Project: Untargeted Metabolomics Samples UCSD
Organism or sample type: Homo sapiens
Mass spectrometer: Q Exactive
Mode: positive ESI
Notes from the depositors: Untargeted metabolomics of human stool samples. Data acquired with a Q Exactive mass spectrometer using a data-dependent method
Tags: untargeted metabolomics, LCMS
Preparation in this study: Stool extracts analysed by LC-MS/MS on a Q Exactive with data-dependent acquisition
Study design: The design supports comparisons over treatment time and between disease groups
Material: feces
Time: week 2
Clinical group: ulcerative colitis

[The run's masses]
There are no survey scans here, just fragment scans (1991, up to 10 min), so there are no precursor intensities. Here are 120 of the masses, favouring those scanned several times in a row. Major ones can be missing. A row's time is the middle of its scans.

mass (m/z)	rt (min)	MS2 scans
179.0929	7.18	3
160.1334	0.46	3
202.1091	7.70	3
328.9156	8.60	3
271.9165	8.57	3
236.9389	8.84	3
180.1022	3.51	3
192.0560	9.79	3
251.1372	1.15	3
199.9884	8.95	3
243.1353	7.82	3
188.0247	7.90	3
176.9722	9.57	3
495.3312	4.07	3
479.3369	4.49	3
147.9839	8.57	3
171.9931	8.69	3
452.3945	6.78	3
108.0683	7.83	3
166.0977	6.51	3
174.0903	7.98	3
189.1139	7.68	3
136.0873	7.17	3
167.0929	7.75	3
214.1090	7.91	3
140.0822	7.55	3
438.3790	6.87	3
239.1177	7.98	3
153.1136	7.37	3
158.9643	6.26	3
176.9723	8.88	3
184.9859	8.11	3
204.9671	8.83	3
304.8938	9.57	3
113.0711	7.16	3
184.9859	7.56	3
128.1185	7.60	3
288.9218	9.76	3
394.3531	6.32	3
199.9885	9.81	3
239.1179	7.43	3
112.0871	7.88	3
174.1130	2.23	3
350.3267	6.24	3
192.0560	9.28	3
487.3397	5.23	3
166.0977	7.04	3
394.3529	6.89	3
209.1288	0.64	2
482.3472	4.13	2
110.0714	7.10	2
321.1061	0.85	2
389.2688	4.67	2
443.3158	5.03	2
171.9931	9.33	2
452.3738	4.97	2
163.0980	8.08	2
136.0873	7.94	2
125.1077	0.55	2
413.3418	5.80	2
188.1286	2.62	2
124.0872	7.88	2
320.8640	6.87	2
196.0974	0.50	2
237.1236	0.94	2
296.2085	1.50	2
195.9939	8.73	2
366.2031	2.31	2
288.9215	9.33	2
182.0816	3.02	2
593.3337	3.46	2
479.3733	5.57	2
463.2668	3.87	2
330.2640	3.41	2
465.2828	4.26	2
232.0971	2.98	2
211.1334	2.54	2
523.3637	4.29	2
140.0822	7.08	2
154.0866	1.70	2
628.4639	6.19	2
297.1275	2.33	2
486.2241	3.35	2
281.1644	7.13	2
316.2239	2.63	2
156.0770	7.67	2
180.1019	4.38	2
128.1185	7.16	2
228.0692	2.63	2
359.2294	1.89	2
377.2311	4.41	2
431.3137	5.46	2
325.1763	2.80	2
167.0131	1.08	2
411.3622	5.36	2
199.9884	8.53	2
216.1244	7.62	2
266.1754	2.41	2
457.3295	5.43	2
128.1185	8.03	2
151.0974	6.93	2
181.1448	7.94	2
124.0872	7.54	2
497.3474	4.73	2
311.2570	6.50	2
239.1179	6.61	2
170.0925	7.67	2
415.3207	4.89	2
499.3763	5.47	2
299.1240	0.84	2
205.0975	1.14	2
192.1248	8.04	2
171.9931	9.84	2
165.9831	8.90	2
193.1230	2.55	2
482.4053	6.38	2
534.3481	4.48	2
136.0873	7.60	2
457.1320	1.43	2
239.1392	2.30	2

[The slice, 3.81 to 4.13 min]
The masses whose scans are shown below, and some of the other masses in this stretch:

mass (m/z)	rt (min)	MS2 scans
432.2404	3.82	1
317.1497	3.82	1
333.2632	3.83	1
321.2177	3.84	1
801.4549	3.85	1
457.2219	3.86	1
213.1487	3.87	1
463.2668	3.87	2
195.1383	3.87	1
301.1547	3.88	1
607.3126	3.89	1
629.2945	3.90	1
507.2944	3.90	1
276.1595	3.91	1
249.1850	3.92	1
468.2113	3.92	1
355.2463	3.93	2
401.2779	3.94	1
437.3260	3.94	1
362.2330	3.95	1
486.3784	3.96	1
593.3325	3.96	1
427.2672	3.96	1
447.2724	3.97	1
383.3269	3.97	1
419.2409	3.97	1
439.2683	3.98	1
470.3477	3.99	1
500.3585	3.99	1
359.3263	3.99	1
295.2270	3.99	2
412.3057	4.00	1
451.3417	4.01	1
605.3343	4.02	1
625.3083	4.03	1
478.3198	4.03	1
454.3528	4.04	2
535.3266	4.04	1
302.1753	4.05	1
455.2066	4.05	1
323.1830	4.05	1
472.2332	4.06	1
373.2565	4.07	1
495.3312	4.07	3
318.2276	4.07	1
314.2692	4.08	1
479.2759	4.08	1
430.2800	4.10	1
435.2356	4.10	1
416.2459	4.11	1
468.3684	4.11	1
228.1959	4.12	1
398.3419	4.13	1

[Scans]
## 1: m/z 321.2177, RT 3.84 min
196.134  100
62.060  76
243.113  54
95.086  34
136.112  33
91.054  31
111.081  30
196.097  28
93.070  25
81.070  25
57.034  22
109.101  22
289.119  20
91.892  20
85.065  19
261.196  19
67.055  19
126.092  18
Best ion formula, uncertain: C18H29N2O3+. A better scan would help confirm this. Confidence 0.79.
Peak assignments: 57.034 C3H5O+; 62.060 C2H8NO+; 67.055 C5H7+; 81.070 C6H9+; 85.065 C5H9O+; 91.054 C7H7+; 93.070 C7H9+; 95.086 C7H11+; 109.101 C8H13+; 111.081 C7H11O+; 126.092 C7H12NO+; 136.112 C9H14N+; 196.097 C10H14NO3+; 196.134 C11H18NO2+; 261.196 C16H25N2O+ (C2H4O2 lost)

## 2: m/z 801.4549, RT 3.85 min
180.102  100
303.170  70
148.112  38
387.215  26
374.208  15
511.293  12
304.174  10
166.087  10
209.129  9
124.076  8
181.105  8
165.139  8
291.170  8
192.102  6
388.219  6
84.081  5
Small ions: 165.139 C10H17N2+, 148.112 C10H14N+, 124.076 C7H10NO+. No formula scored well. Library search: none.

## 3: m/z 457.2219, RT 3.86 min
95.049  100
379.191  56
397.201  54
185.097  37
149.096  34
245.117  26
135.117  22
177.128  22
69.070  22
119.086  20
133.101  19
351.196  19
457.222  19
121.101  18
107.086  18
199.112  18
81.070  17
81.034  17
C26H33O7+; most likely C26H32O7 as [M+H]+. No structure assigned. Confidence 0.77.
Peak assignments: 69.070 C5H9+; 81.034 C5H5O+; 81.070 C6H9+; 95.049 C6H7O+; 107.086 C8H11+; 119.086 C9H11+; 121.101 C9H13+; 133.101 C10H13+; 135.117 C10H15+; 149.096 C10H13O+; 177.128 C12H17O+; 185.097 C13H13O+; 199.112 C14H15O+; 245.117 C15H17O3+; 351.196 C23H27O3+; 379.191 C24H27O4+ (C2H6O3 lost); 397.201 C24H29O5+ (C2H4O2 lost); 457.222 C26H33O7+ precursor

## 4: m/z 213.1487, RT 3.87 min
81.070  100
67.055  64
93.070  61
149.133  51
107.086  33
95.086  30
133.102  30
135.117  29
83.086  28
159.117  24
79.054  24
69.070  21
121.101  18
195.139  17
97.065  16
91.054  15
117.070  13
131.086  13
Ion formula C12H21O3+; adduct and structure open. Confidence 1.00.
Peak assignments: 67.055 C5H7+; 69.070 C5H9+; 79.054 C6H7+; 81.070 C6H9+; 83.086 C6H11+; 91.054 C7H7+; 93.070 C7H9+; 95.086 C7H11+; 97.065 C6H9O+; 107.086 C8H11+; 117.070 C9H9+; 121.101 C9H13+ (C3H8O3 lost); 131.086 C10H11+; 133.102 C10H13+; 135.117 C10H15+ (C2H6O3 lost); 149.133 C11H17+ (CH2O2 + H2O lost); 159.117 C12H15+ (3 H2O lost); 195.139 C12H19O2+ (H2O lost)

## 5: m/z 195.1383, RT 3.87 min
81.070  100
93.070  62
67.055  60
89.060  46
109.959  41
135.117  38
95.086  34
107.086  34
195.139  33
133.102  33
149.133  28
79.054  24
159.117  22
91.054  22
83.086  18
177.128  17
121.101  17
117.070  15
Ion formula C12H19O2+; adduct and structure open. Confidence 1.00.
Peak assignments: 67.055 C5H7+; 79.054 C6H7+; 81.070 C6H9+; 83.086 C6H11+; 91.054 C7H7+; 93.070 C7H9+; 95.086 C7H11+; 107.086 C8H11+ (C4H8O2 lost); 117.070 C9H9+; 121.101 C9H13+ (C3H6O2 lost); 133.102 C10H13+ (C2H6O2 lost); 135.117 C10H15+ (C2H4O2 lost); 149.133 C11H17+ (CH2O2 lost); 159.117 C12H15+ (2 H2O lost); 177.128 C12H17O+ (H2O lost); 195.139 C12H19O2+ precursor

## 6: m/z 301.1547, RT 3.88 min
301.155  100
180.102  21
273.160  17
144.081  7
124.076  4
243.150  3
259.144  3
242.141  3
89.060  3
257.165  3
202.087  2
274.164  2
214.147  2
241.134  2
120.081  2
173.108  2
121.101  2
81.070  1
Ion formula C17H21N2O3+; adduct and structure open. Confidence 0.98.
Peak assignments: 81.070 C6H9+; 120.081 C8H10N+; 121.101 C9H13+; 124.076 C7H10NO+; 144.081 C10H10N+; 173.108 C11H13N2+; 180.102 C10H14NO2+; 202.087 C12H12NO2+ (C5H9NO lost); 214.147 C14H18N2+•; 241.134 C15H17N2O+ (C2H4O2 lost); 242.141 C15H18N2O+•; 243.150 C15H19N2O+ (C2H2O2 lost); 257.165 C16H21N2O+ (CO2 lost); 259.144 C15H19N2O2+ (C2H2O lost); 273.160 C16H21N2O2+ (CO lost); 301.155 C17H21N2O3+ precursor

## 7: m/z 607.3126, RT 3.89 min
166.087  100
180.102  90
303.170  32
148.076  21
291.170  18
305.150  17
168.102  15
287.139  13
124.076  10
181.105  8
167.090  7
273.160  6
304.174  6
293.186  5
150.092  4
Ion formula C33H43N4O7+; adduct and structure open. Confidence 0.97. Likely class: Tetrapyrroles and derivatives.
Peak assignments: 124.076 C7H10NO+; 148.076 C9H10NO+; 150.092 C9H12NO+; 166.087 C9H12NO2+; 168.102 C9H14NO2+; 180.102 C10H14NO2+; 273.160 C16H21N2O2+; 287.139 C16H19N2O3+; 291.170 C16H23N2O3+; 293.186 C16H25N2O3+; 303.170 C17H23N2O3+; 305.150 C16H21N2O4+

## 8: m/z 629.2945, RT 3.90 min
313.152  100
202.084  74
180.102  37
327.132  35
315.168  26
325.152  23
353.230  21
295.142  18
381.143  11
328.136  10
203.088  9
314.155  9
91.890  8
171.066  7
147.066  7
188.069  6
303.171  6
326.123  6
C33H42N4NaO7+; most likely C33H42N4O7 as [M+Na]+. No structure assigned. Confidence 0.84. Likely class: Tetrapyrroles and derivatives.
Peak assignments: 171.066 C8H11O4+; 180.102 C10H14NO2+; 188.069 C9H11NNaO2+; 202.084 C10H13NNaO2+; 295.142 C16H20N2NaO2+; 303.171 C17H23N2O3+; 326.123 C15H20NO7+

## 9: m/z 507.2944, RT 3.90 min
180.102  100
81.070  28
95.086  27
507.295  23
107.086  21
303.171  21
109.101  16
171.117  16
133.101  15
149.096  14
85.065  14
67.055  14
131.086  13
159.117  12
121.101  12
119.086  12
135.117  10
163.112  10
Small ions: 171.117 C13H15+, 163.112 C11H15O+, 159.117 C12H15+, 149.096 C10H13O+, 135.117 C10H15+, 133.101 C10H13+, 131.086 C10H11+, 121.101 C9H13+, 119.086 C9H11+, 109.101 C8H13+, 107.086 C8H11+, 95.086 C7H11+, 85.065 C5H9O+, 81.070 C6H9+, 67.055 C5H7+. No formula scored well. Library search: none.

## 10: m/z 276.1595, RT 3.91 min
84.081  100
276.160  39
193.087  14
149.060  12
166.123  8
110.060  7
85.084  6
C16H22NO3+; most likely C16H21NO3 as [M+H]+. No structure assigned. Confidence 0.78.
Peak assignments: 84.081 C5H10N+; 110.060 C6H8NO+; 149.060 C9H9O2+; 166.123 C10H16NO+; 193.087 C11H13O3+ (C5H9N lost); 276.160 C16H22NO3+ precursor
Possible structures for C16H21NO3 [M+H]+ (probability): O=C(CCCCc1ccc(O)c(O)c1)N1C=CCCC1 (in silico), p=0.20; something else, p=0.80

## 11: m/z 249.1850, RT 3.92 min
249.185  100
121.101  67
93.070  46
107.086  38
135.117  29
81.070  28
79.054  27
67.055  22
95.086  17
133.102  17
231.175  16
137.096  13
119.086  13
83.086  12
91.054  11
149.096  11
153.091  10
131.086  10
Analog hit: FA 18:3;O | [M+H-H2O]+ | delta -28.0313 | -C2H4. 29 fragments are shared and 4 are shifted. That gives C16H25O2+. The link is tentative.
Peak assignments: 67.055 C5H7+; 79.054 C6H7+; 81.070 C6H9+; 83.086 C6H11+; 91.054 C7H7+; 93.070 C7H9+; 95.086 C7H11+; 107.086 C8H11+; 119.086 C9H11+; 121.101 C9H13+; 131.086 C10H11+; 133.102 C10H13+; 135.117 C10H15+; 137.096 C9H13O+; 149.096 C10H13O+; 231.175 C16H23O+ (H2O lost); 249.185 C16H25O2+ precursor

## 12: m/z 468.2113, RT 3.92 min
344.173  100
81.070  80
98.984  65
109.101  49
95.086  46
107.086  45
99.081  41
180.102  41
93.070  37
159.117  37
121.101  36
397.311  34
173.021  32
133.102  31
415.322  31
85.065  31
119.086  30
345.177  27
C25H30N3O6+; most likely C25H29N3O6 as [M+H]+. No structure assigned. A better scan would help confirm this. Confidence 0.75.
Peak assignments: 81.070 C6H9+; 85.065 C5H9O+; 93.070 C7H9+; 95.086 C7H11+; 99.081 C6H11O+; 107.086 C8H11+; 109.101 C8H13+; 119.086 C9H11+; 121.101 C9H13+; 133.102 C10H13+; 159.117 C12H15+; 180.102 C10H14NO2+; 344.173 C19H24N2O4+•

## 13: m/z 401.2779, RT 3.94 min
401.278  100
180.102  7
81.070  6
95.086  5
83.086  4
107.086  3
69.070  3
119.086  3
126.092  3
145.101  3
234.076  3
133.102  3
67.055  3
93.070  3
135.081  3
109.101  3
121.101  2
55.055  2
C22H38N2NaO3+; most likely C22H38N2O3 as [M+Na]+. No structure assigned. Another ion of the same compound would help confirm this. Confidence 0.83.
Peak assignments: 55.055 C4H7+; 67.055 C5H7+; 69.070 C5H9+; 81.070 C6H9+; 83.086 C6H11+; 93.070 C7H9+; 95.086 C7H11+; 107.086 C8H11+; 109.101 C8H13+; 119.086 C9H11+; 121.101 C9H13+; 126.092 C7H12NO+; 133.102 C10H13+; 135.081 C9H11O+; 145.101 C11H13+; 180.102 C10H14NO2+; 401.278 C22H38N2NaO3+ precursor

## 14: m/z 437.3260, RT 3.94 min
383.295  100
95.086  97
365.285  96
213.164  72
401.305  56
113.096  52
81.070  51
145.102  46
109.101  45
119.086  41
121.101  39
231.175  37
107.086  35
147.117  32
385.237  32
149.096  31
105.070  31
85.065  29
Ion formula C26H45O5+; adduct and structure open. Confidence 1.00. Likely class: Steroids and steroid derivatives.
Peak assignments: 81.070 C6H9+; 85.065 C5H9O+; 95.086 C7H11+; 105.070 C8H9+; 107.086 C8H11+; 109.101 C8H13+; 113.096 C7H13O+; 119.086 C9H11+; 121.101 C9H13+; 145.102 C11H13+; 147.117 C11H15+; 149.096 C10H13O+; 213.164 C16H21+; 231.175 C16H23O+; 365.285 C26H37O+; 383.295 C26H39O2+ (3 H2O lost); 401.305 C26H41O3+ (2 H2O lost)

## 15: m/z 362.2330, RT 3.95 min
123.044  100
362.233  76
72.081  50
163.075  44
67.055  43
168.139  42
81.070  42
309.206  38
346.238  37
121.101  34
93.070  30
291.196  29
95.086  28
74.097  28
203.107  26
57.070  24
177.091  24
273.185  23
Ion formula C21H32NO4+; adduct and structure open. Confidence 0.99.
Peak assignments: 57.070 C4H9+; 67.055 C5H7+; 72.081 C4H10N+; 74.097 C4H12N+; 81.070 C6H9+; 93.070 C7H9+; 95.086 C7H11+; 121.101 C9H13+; 123.044 C7H7O2+; 163.075 C10H11O2+; 168.139 C10H18NO+; 177.091 C11H13O2+; 203.107 C13H15O2+; 273.185 C18H25O2+ (C3H7NO2 lost); 291.196 C18H27O3+ (C3H5NO lost); 309.206 C18H29O4+ (C3H3N lost); 362.233 C21H32NO4+ precursor

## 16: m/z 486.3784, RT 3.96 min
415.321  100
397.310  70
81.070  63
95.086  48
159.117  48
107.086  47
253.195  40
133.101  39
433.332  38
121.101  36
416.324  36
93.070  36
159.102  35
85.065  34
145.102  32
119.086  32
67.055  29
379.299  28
Ion formula C27H52NO6+; adduct and structure open. Confidence 0.95. Likely class: Steroids and steroid derivatives.
Peak assignments: 67.055 C5H7+; 81.070 C6H9+; 85.065 C5H9O+; 93.070 C7H9+; 95.086 C7H11+; 107.086 C8H11+; 119.086 C9H11+; 121.101 C9H13+; 133.101 C10H13+; 145.102 C11H13+; 159.102 C8H15O3+; 159.117 C12H15+; 253.195 C19H25+; 397.310 C27H41O2+; 415.321 C27H43O3+; 433.332 C27H45O4+ (2 H2O + NH3 lost)

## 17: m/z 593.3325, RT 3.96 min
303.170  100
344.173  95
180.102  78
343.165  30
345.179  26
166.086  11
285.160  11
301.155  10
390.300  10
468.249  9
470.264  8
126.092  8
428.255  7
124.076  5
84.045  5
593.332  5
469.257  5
[M+H]+ of C33H44N4O6; best candidate, uncertain: Urobilinogen, CCC1=C(C)C(Cc2[nH]c(Cc3[nH]c(CC4NC(=O)C(C)=C4CC)c(C)c3CCC(=O)O)c(CCC(=O)O)c2C)NC1=O. Confidence 0.60. Likely class: Tetrapyrroles and derivatives.
Peak assignments: 84.045 C4H6NO+; 124.076 C7H10NO+; 126.092 C7H12NO+; 166.086 C9H12NO2+; 180.102 C10H14NO2+; 285.160 C17H21N2O2+; 301.155 C17H21N2O3+; 303.170 C17H23N2O3+; 343.165 C19H23N2O4+; 344.173 C19H24N2O4+•; 390.300 C24H40NO3+; 428.255 C24H34N3O4+; 468.249 C26H34N3O5+; 470.264 C26H36N3O5+; 593.332 C33H45N4O6+ precursor
Possible structures for C33H44N4O6 [M+H]+ (probability): Urobilinogen, CCC1=C(C)C(Cc2[nH]c(Cc3[nH]c(CC4NC(=O)C(C)=C4CC)c(C)c3CCC(=O)O)c(CCC(=O)O)c2C)NC1=O, p=0.60; CCC1=C(C)C(Cc2[nH]c(Cc3[nH]c(CC4NC(=O)C(CC)=C4C)c(C)c3CCC(=O)O)c(CCC(=O)O)c2C)NC1=O, p=0.06; something else, p=0.34

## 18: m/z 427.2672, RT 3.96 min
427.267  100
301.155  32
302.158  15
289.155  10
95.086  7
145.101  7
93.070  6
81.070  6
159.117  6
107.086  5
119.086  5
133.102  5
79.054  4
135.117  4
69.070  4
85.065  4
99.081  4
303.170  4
Small ions: 159.117 C12H15+, 145.101 C11H13+, 135.117 C10H15+, 133.102 C10H13+, 119.086 C9H11+, 107.086 C8H11+, 99.081 C6H11O+, 95.086 C7H11+, 93.070 C7H9+, 85.065 C5H9O+, 81.070 C6H9+, 79.054 C6H7+, 69.070 C5H9+. No formula scored well. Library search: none.

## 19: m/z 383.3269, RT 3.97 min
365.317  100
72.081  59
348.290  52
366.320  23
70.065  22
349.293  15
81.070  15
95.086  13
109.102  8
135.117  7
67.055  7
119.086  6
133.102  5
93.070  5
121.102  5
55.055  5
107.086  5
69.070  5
C22H43N2O3+; most likely C22H42N2O3 as [M+H]+. No structure assigned. Confidence 0.96.
Peak assignments: 55.055 C4H7+; 67.055 C5H7+; 69.070 C5H9+; 70.065 C4H8N+; 72.081 C4H10N+; 81.070 C6H9+; 93.070 C7H9+; 95.086 C7H11+; 107.086 C8H11+; 109.102 C8H13+; 119.086 C9H11+; 121.102 C9H13+; 133.102 C10H13+; 135.117 C10H15+; 348.290 C22H38NO2+ (H2O + NH3 lost); 365.317 C22H41N2O2+ (H2O lost)

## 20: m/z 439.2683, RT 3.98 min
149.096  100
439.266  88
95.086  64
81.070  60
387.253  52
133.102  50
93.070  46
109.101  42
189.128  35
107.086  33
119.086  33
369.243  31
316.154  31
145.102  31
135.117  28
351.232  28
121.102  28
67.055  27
Ranked ion formulas (unconfirmed): C24H39O7+, score 0.52. Under C24H39O7+: assigned ions: 189.128 C13H17O+, 149.096 C10H13O+, 145.102 C11H13+, 135.117 C10H15+, 133.102 C10H13+, 121.102 C9H13+, 119.086 C9H11+, 109.101 C8H13+, 107.086 C8H11+, 95.086 C7H11+, 93.070 C7H9+, 81.070 C6H9+, 67.055 C5H7+. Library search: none.

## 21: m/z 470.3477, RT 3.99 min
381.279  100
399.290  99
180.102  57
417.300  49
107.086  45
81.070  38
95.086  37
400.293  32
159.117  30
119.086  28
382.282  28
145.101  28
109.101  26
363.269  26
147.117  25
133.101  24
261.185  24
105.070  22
Ion formula C26H48NO6+; adduct and structure open. Confidence 0.99. Likely class: Steroids and steroid derivatives.
Peak assignments: 81.070 C6H9+; 95.086 C7H11+; 105.070 C8H9+; 107.086 C8H11+; 109.101 C8H13+; 119.086 C9H11+; 133.101 C10H13+; 145.101 C11H13+; 147.117 C11H15+; 159.117 C12H15+; 180.102 C10H14NO2+; 381.279 C26H37O2+; 399.290 C26H39O3+; 417.300 C26H41O4+ (2 H2O + NH3 lost)

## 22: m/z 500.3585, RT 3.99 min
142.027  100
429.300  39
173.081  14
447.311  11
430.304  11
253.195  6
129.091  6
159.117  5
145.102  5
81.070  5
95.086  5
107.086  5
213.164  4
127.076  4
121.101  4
C27H50NO7+; most likely C27H46O7 as [M+NH4]+. No structure assigned. Confidence 0.95. Likely class: Steroids and steroid derivatives.
Peak assignments: 81.070 C6H9+; 95.086 C7H11+; 107.086 C8H11+; 121.101 C9H13+; 127.076 C7H11O2+; 129.091 C7H13O2+; 142.027 C6H6O4+•; 145.102 C11H13+; 159.117 C12H15+; 173.081 C8H13O4+; 213.164 C16H21+; 253.195 C19H25+; 429.300 C27H41O4+; 447.311 C27H43O5+ (2 H2O + NH3 lost)

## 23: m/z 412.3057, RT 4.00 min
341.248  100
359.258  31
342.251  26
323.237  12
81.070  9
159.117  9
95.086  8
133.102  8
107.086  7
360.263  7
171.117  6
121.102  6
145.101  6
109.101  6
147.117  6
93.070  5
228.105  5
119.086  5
[M+NH4]+ of C23H38O5; best candidate, uncertain: Norcholic acid, CC(CC(=O)O)C1CCC2C3C(O)CC4CC(O)CCC4(C)C3CC(O)C12C. Confidence 0.52. Likely class: Steroids and steroid derivatives.
Peak assignments: 81.070 C6H9+; 93.070 C7H9+; 95.086 C7H11+; 107.086 C8H11+; 109.101 C8H13+; 119.086 C9H11+; 121.102 C9H13+; 133.102 C10H13+; 145.101 C11H13+; 147.117 C11H15+; 159.117 C12H15+; 171.117 C13H15+; 323.237 C23H31O+; 341.248 C23H33O2+; 359.258 C23H35O3+ (2 H2O + NH3 lost)
Possible structures for C23H38O5 [M+NH4]+ (probability): Norcholic acid, CC(CC(=O)O)C1CCC2C3C(O)CC4CC(O)CCC4(C)C3CC(O)C12C, p=0.52; CC(CCC(=O)O)C1CCC2C1C(O)CC1C2C(O)CC2CC(O)CCC21C, p=0.08; CC(CCC(=O)O)C1CCC2C3C(O)CC4CC(O)CCC4C3CC(O)C12C, p=0.05; Noravicholic acid, CC(CC(=O)O)C1C(O)CC2C3C(O)CC4CC(O)CCC4(C)C3CCC21C, p=0.04; CC(CCC(=O)O)C1C(O)CC2C1CCC1C2C(O)CC2CC(O)CCC21C, p=0.04; something else, p=0.27

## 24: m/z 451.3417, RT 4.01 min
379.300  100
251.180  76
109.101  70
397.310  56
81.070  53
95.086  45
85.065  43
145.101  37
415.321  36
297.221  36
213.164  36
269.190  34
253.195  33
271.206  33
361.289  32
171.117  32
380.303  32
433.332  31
Level 3: related to the [M+H]+ ion of 5beta-Bufol, CC(CCCC(C)(O)CO)C1CCC2C3C(O)CC4CC(O)CCC4(C)C3CC(O)C12C, with -H2 (-2.0157 Da). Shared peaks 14, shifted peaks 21. Formula C27H46O5, [M+H]+. The link is tentative.
Peak assignments: 95.086 C7H11+; 109.101 C8H13+; 145.101 C11H13+; 171.117 C13H15+; 213.164 C16H21+; 361.289 C27H37+; 379.300 C27H39O+; 397.310 C27H41O2+ (3 H2O lost); 415.321 C27H43O3+ (2 H2O lost)

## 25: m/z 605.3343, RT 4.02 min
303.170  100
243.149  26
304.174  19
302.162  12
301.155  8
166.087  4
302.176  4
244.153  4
Best ion formula, uncertain: C34H45N4O6+. Another ion of the same compound would help confirm this. Confidence 0.68.
Peak assignments: 166.087 C9H12NO2+; 243.149 C15H19N2O+; 301.155 C17H21N2O3+; 302.162 C17H22N2O3+•; 302.176 C18H24NO3+; 303.170 C17H23N2O3+

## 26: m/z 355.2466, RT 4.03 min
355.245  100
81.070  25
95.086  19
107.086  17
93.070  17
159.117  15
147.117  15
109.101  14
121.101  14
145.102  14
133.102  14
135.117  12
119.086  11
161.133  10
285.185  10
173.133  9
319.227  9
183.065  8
Level 3: C20H34O5 | [M+H]+ | CC1CCC2(CO)C(C(=O)O)=CCCC2C1(C)CCC(CO)CCO or isomer. Compound class: Lipids and lipid-like molecules / Prenol lipids.
Peak assignments: 81.070 C6H9+; 93.070 C7H9+; 95.086 C7H11+; 107.086 C8H11+; 109.101 C8H13+; 119.086 C9H11+; 121.101 C9H13+; 133.102 C10H13+; 135.117 C10H15+; 145.102 C11H13+; 147.117 C11H15+; 159.117 C12H15+; 161.133 C12H17+; 173.133 C13H17+; 355.245 C20H35O5+ precursor

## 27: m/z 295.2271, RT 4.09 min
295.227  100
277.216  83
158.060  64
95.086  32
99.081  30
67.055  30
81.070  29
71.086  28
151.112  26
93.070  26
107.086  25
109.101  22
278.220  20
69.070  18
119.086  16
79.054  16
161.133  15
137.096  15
C18H31O3+; most likely C18H30O3 as [M+H]+. No structure assigned. Confidence 0.98.
Peak assignments: 67.055 C5H7+; 69.070 C5H9+; 71.086 C5H11+; 79.054 C6H7+; 81.070 C6H9+; 93.070 C7H9+; 95.086 C7H11+; 99.081 C6H11O+; 107.086 C8H11+; 109.101 C8H13+; 119.086 C9H11+; 137.096 C9H13O+; 151.112 C10H15O+; 161.133 C12H17+; 277.216 C18H29O2+ (H2O lost); 295.227 C18H31O3+ precursor

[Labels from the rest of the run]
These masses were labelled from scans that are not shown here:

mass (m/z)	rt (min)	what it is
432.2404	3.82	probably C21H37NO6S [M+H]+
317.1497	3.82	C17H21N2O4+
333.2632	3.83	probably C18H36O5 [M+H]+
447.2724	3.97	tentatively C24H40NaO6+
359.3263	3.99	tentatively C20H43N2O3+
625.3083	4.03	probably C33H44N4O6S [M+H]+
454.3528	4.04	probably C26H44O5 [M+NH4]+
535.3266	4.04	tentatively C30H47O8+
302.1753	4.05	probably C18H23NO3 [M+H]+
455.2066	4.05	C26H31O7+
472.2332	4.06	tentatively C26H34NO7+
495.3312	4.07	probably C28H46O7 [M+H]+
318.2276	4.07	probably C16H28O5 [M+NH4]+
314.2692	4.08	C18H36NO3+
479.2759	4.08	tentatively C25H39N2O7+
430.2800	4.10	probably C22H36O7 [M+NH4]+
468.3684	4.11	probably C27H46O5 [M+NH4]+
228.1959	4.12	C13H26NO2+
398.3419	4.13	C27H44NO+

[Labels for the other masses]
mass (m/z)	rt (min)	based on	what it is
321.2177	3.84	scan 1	tentatively C18H29N2O3+
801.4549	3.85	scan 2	not assigned
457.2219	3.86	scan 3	probably C26H32O7 [M+H]+
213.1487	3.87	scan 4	C12H21O3+
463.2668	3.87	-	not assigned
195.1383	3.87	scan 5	C12H19O2+
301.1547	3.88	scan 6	C17H21N2O3+
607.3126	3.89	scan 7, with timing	probably [M+H]+ of the molecule that gives 629.2945 (C33H42N4O7)
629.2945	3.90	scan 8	probably C33H42N4O7 [M+Na]+
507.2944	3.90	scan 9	not assigned
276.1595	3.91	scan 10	probably C16H21NO3 [M+H]+
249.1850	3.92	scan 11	C16H25O2+
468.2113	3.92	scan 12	probably C25H29N3O6 [M+H]+
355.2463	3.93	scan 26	tentatively CC1CCC2(CO)C(C(=O)O)=CCCC2C1(C)CCC(CO)CCO or an isomer, C20H34O5 [M+H]+
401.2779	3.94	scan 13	probably C22H38N2O3 [M+Na]+
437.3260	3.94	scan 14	C26H45O5+
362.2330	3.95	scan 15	C21H32NO4+
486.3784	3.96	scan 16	C27H52NO6+
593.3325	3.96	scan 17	tentatively Urobilinogen, C33H44N4O6 [M+H]+
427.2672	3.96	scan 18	not assigned
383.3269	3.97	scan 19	probably C22H42N2O3 [M+H]+
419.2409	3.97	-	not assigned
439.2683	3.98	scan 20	not assigned
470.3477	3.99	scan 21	C26H48NO6+
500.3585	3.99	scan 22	probably C27H46O7 [M+NH4]+
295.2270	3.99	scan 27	probably C18H30O3 [M+H]+
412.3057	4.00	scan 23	tentatively Norcholic acid, C23H38O5 [M+NH4]+
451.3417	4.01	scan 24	probably C27H46O5 [M+H]+
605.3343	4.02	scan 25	tentatively C34H45N4O6+
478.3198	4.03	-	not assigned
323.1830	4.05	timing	probably [M+Na]+ of the molecule that gives 318.2276 (C16H28O5)
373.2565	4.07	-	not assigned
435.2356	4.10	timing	probably [M+Na]+ of the molecule that gives 430.2800 (C22H36O7)
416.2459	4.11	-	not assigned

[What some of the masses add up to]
- At 3.90 min, 2 masses probably come from one molecule, C33H42N4O7: 629.2945 [M+Na]+ and 607.3126 [M+H]+.
- At 4.07 min, 2 masses probably come from one molecule, C16H28O5: 318.2276 [M+NH4]+ and 323.1830 [M+Na]+.
- At 4.10 min, 2 masses probably come from one molecule, C22H36O7: 430.2800 [M+NH4]+ and 435.2356 [M+Na]+.